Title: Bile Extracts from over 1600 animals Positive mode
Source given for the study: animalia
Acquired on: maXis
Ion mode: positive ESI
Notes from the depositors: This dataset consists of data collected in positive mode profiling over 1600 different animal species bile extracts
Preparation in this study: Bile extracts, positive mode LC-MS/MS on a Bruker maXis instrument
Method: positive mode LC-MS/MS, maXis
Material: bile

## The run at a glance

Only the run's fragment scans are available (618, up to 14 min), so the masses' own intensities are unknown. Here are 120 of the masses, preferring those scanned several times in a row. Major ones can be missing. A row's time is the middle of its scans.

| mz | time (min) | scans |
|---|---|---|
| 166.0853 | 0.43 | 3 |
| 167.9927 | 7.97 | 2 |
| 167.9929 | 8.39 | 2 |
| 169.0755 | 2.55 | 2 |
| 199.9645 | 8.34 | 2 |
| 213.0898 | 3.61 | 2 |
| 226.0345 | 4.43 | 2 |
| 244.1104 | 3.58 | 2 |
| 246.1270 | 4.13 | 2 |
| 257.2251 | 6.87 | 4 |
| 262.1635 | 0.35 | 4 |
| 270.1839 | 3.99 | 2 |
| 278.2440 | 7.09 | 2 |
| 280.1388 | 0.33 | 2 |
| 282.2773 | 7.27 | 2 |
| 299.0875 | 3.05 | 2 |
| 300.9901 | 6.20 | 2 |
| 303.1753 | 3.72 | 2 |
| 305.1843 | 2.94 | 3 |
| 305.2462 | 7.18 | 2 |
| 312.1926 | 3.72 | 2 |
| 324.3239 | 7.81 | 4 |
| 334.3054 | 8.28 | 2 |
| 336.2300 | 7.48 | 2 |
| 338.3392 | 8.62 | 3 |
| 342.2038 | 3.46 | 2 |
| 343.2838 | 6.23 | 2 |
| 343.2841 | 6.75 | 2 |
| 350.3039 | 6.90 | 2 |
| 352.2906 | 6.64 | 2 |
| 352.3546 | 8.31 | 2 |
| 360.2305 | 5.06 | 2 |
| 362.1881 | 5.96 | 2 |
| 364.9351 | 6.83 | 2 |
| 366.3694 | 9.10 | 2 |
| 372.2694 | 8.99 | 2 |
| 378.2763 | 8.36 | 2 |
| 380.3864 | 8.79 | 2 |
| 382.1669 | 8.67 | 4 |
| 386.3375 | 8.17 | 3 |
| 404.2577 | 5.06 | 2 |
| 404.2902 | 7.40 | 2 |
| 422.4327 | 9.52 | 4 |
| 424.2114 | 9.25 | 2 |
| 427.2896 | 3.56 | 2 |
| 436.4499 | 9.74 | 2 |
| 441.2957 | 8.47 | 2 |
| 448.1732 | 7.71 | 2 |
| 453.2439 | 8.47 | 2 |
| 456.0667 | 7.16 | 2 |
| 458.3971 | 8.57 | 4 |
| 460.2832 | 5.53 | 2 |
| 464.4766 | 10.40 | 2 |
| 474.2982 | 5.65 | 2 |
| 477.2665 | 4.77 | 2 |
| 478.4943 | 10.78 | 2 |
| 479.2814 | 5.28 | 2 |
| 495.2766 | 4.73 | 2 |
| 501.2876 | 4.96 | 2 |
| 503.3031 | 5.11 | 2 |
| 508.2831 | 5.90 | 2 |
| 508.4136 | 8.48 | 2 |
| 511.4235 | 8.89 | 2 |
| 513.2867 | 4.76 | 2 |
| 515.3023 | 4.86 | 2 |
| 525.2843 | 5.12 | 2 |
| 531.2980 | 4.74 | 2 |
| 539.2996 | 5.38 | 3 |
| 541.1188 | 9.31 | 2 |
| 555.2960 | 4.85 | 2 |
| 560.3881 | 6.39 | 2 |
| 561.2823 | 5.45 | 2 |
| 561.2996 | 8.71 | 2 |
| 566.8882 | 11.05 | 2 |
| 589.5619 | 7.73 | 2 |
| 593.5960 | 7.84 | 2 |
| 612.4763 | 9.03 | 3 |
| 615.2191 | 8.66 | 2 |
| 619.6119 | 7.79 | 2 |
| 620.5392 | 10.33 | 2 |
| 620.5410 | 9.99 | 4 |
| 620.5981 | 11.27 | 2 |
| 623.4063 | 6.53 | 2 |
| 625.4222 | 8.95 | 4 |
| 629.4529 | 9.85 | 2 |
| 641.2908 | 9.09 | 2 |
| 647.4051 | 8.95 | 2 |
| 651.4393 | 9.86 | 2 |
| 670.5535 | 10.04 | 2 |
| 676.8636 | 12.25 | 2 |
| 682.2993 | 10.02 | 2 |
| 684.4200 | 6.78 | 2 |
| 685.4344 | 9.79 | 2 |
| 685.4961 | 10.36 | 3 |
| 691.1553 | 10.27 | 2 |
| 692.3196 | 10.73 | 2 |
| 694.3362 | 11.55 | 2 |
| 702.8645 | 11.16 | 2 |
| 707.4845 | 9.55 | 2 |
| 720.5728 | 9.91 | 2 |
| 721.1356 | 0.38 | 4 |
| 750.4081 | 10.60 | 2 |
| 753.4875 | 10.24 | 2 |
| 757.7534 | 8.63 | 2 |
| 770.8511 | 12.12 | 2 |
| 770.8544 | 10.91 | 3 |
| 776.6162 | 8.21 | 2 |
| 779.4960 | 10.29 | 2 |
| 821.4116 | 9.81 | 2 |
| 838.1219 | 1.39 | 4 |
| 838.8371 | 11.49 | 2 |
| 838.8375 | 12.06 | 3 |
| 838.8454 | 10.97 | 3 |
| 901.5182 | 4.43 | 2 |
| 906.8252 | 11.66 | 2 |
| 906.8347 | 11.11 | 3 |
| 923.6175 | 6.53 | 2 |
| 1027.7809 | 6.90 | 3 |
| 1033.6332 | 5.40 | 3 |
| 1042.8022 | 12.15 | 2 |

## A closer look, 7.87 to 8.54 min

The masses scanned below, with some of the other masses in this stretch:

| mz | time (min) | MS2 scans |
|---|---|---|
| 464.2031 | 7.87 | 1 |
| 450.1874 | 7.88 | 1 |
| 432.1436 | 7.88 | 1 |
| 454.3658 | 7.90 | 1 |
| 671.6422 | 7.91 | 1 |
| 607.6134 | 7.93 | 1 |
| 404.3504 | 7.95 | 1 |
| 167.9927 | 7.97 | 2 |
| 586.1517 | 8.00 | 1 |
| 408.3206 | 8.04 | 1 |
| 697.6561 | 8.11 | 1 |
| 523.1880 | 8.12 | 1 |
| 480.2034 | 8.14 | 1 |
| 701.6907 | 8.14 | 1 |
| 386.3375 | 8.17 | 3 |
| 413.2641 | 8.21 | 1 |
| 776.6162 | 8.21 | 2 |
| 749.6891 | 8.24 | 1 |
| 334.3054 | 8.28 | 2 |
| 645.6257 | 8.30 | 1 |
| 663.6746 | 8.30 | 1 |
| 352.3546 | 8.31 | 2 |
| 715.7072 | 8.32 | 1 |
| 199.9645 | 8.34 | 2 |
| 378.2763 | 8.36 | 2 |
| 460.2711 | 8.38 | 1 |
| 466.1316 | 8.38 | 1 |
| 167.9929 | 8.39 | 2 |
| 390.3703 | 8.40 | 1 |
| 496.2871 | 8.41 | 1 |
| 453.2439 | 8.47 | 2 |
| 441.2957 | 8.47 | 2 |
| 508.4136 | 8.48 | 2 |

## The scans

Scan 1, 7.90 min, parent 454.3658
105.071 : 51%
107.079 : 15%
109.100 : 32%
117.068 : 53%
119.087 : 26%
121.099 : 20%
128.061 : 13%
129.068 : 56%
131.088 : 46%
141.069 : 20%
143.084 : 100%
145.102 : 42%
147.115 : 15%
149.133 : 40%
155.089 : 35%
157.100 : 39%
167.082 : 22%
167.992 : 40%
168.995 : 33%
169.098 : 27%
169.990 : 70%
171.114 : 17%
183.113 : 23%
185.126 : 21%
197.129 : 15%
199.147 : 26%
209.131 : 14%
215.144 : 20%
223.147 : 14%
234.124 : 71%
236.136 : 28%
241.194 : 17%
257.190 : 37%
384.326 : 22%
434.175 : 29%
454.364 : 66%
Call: Low-mass fragments fit 149.133 C11H17+, 145.102 C11H13+, 105.071 C8H9+.

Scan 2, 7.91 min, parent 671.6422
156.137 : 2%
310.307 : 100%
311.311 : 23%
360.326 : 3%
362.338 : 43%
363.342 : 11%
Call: A weak lead: FA 22:2 amide, C22H41NO, [2M+H]+. This ion alone may not settle the call.
Fragment ions:
  m/z 362.338 C24H44NO+
  m/z 310.307 C20H40NO+

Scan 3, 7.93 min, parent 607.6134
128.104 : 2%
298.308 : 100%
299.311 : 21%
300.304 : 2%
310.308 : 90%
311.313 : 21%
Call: Candidate ion formulas, none certain: C39H79N2O2+, score 0.32.

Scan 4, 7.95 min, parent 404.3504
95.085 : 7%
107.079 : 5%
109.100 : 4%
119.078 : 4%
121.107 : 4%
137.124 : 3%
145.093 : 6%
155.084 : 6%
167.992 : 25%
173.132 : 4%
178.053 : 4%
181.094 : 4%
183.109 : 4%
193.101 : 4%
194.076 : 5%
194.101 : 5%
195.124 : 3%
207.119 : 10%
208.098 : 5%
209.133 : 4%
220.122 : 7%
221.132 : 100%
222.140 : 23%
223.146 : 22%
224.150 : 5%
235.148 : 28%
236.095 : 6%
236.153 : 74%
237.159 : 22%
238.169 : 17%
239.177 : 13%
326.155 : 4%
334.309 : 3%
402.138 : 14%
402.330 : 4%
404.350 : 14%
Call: Ion formula probably C26H46NO2+. This ion alone may not settle the call. Much of the strong signal is not assigned to this ion.

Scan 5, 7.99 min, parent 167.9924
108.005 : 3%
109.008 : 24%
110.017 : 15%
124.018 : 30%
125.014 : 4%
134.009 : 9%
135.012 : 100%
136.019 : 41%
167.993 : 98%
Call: 2-Mercaptobenzothiazole, C7H5NS2, [M+H]+, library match (level 2). SMILES Sc1nc2ccccc2s1. Belongs to Benzothiazoles.

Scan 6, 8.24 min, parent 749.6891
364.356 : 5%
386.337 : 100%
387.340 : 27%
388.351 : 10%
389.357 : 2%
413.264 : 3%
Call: Ion formula probably C48H90N2NaO2+.
Fragment ions:
  m/z 388.351 C24H47NNaO+
  m/z 386.337 C24H45NNaO+

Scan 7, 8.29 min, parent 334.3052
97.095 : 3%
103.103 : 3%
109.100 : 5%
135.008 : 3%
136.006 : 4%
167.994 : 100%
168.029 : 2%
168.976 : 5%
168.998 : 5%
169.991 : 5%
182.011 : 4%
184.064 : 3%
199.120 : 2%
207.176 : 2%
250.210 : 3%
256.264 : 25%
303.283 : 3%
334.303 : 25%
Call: Ion formula probably C20H41NNaO+. This ion alone may not settle the call. Much of the strong signal is not assigned to this ion.

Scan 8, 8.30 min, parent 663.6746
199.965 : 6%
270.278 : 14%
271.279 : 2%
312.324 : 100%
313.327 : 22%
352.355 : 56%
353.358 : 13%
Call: Ion formula probably C43H87N2O2+.
Fragment ions:
  m/z 352.355 C23H46NO+
  m/z 312.324 C20H42NO+
  m/z 270.278 C17H36NO+

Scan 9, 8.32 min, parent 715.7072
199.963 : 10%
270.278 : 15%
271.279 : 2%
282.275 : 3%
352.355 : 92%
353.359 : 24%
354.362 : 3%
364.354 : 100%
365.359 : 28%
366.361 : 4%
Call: Candidate ion formulas, none certain: C47H91N2O2+, score 0.61. Under C47H91N2O2+: assigned ions: 364.354 C24H46NO+, 352.355 C23H46NO+, 270.278 C17H36NO+.

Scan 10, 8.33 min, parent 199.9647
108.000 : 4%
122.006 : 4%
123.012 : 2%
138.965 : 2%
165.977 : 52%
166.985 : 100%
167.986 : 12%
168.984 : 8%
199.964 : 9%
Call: Ion C7H6NS3+, likely [M+H]+ of C7H5NS3; structure open.
Fragment ions:
  m/z 199.964 precursor
  m/z 165.977 C7H4NS2+ (loss of H2S)
  m/z 122.006 C6H4NS+ (loss of CH2S2)
Possible structures for C7H5NS3 [M+H]+ (probability):
  38% 2-(disulfanyl)-1,3-benzothiazole, SSc1nc2ccccc2s1
  62% not listed

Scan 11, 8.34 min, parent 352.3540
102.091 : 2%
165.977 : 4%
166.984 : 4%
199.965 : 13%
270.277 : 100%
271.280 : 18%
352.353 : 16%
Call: Ion C23H46NO+, likely [M+H]+ of C23H45NO; structure open.
Fragment ions:
  m/z 352.353 precursor
  m/z 270.277 C17H36NO+ (loss of C6H10)
Possible structures for C23H45NO [M+H]+ (probability):
  25% N-cyclohexylheptadecanamide, CCCCCCCCCCCCCCCCC(=O)NC1CCCCC1
  4% CCCCCCCCCCCCCCCC(=O)N(C)C1CCCCC1 (in silico)
  71% not listed

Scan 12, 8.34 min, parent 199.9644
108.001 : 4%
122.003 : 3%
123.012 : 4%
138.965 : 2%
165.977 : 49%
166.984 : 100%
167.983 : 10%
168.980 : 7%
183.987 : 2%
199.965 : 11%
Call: Ion C7H6NS3+, likely [M+H]+ of C7H5NS3; structure open.
Fragment ions:
  m/z 199.965 precursor
  m/z 165.977 C7H4NS2+ (loss of H2S)
Possible structures for C7H5NS3 [M+H]+ (probability):
  38% 2-(disulfanyl)-1,3-benzothiazole, SSc1nc2ccccc2s1
  62% not listed

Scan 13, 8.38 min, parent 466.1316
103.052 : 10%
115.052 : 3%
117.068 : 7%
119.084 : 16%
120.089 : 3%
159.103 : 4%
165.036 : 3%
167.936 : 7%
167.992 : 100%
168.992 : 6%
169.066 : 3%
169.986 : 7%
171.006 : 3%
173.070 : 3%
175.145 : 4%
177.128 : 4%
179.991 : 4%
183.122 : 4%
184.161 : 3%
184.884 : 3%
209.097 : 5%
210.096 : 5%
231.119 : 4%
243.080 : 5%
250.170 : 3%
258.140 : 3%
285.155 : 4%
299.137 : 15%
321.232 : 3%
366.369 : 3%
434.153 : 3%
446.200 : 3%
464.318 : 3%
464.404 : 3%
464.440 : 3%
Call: Candidate ion formulas, none certain: C19H25NNaO11+, score 0.20.

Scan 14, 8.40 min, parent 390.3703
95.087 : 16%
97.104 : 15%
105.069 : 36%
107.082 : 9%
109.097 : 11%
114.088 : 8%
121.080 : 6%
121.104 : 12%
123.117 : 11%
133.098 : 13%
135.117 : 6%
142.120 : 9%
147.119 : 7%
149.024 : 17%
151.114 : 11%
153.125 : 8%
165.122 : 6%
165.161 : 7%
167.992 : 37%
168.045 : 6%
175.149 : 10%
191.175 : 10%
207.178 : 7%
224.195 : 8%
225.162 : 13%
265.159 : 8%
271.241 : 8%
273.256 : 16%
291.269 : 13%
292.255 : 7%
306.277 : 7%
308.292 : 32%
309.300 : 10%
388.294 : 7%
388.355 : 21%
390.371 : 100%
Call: Low-mass fragments fit 165.122 C6H17N2O3+, 135.117 C10H15+, 123.117 C9H15+, 95.087 C7H11+.

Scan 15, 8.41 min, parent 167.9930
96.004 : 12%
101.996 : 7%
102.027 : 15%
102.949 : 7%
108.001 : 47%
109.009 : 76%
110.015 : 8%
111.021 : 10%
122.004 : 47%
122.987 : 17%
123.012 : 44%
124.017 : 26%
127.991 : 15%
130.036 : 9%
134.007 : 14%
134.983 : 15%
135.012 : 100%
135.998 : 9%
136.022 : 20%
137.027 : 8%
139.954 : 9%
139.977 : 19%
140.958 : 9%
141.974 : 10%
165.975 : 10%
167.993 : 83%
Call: Ion formula probably C7H6NS2+. This spectrum alone may not be enough to confirm it.

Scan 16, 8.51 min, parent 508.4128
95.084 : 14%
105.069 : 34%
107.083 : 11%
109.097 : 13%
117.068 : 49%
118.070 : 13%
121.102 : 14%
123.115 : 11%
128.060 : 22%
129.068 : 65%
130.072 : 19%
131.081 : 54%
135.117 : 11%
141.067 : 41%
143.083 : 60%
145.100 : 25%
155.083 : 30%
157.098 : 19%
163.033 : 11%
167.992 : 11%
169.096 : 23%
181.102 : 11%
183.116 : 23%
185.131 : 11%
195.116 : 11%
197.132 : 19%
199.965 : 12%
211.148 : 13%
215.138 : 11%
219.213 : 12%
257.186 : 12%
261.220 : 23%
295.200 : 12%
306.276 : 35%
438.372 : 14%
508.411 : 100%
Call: Low-mass fragments fit 135.117 C10H15+, 121.102 C9H13+.

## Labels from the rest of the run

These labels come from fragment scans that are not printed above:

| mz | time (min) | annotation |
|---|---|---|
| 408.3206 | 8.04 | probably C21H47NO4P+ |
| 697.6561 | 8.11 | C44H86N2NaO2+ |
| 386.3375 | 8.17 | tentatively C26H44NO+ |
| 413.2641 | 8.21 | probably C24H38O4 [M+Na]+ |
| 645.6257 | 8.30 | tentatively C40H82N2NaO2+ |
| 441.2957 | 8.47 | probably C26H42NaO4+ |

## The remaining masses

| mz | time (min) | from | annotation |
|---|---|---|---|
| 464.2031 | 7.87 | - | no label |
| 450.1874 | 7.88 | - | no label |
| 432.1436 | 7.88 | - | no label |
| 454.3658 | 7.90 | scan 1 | no label |
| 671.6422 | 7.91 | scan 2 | tentatively FA 22:2 amide, C22H41NO [2M+H]+, usually a lab contaminant |
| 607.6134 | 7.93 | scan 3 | no label |
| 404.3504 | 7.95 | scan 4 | tentatively C26H46NO2+ (the spectrum may be mixed) |
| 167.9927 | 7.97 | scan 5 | putatively 2-Mercaptobenzothiazole, C7H5NS2 [M+H]+, usually a lab contaminant |
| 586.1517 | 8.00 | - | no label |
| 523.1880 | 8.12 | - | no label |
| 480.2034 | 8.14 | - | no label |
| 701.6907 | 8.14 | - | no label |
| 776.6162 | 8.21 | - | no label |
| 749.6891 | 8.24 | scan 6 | tentatively C48H90N2NaO2+ |
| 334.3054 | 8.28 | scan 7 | tentatively C20H41NNaO+ (the spectrum may be mixed) |
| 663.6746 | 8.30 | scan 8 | tentatively C43H87N2O2+ |
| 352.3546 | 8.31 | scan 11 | probably C23H45NO [M+H]+ |
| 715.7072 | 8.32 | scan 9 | no label |
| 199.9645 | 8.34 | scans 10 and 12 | probably C7H5NS3 [M+H]+ |
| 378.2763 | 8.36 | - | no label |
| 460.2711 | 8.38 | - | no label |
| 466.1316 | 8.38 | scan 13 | no label |
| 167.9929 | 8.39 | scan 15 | tentatively C7H6NS2+ |
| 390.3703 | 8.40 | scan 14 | no label |
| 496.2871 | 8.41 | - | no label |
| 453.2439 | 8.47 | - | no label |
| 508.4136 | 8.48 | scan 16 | no label |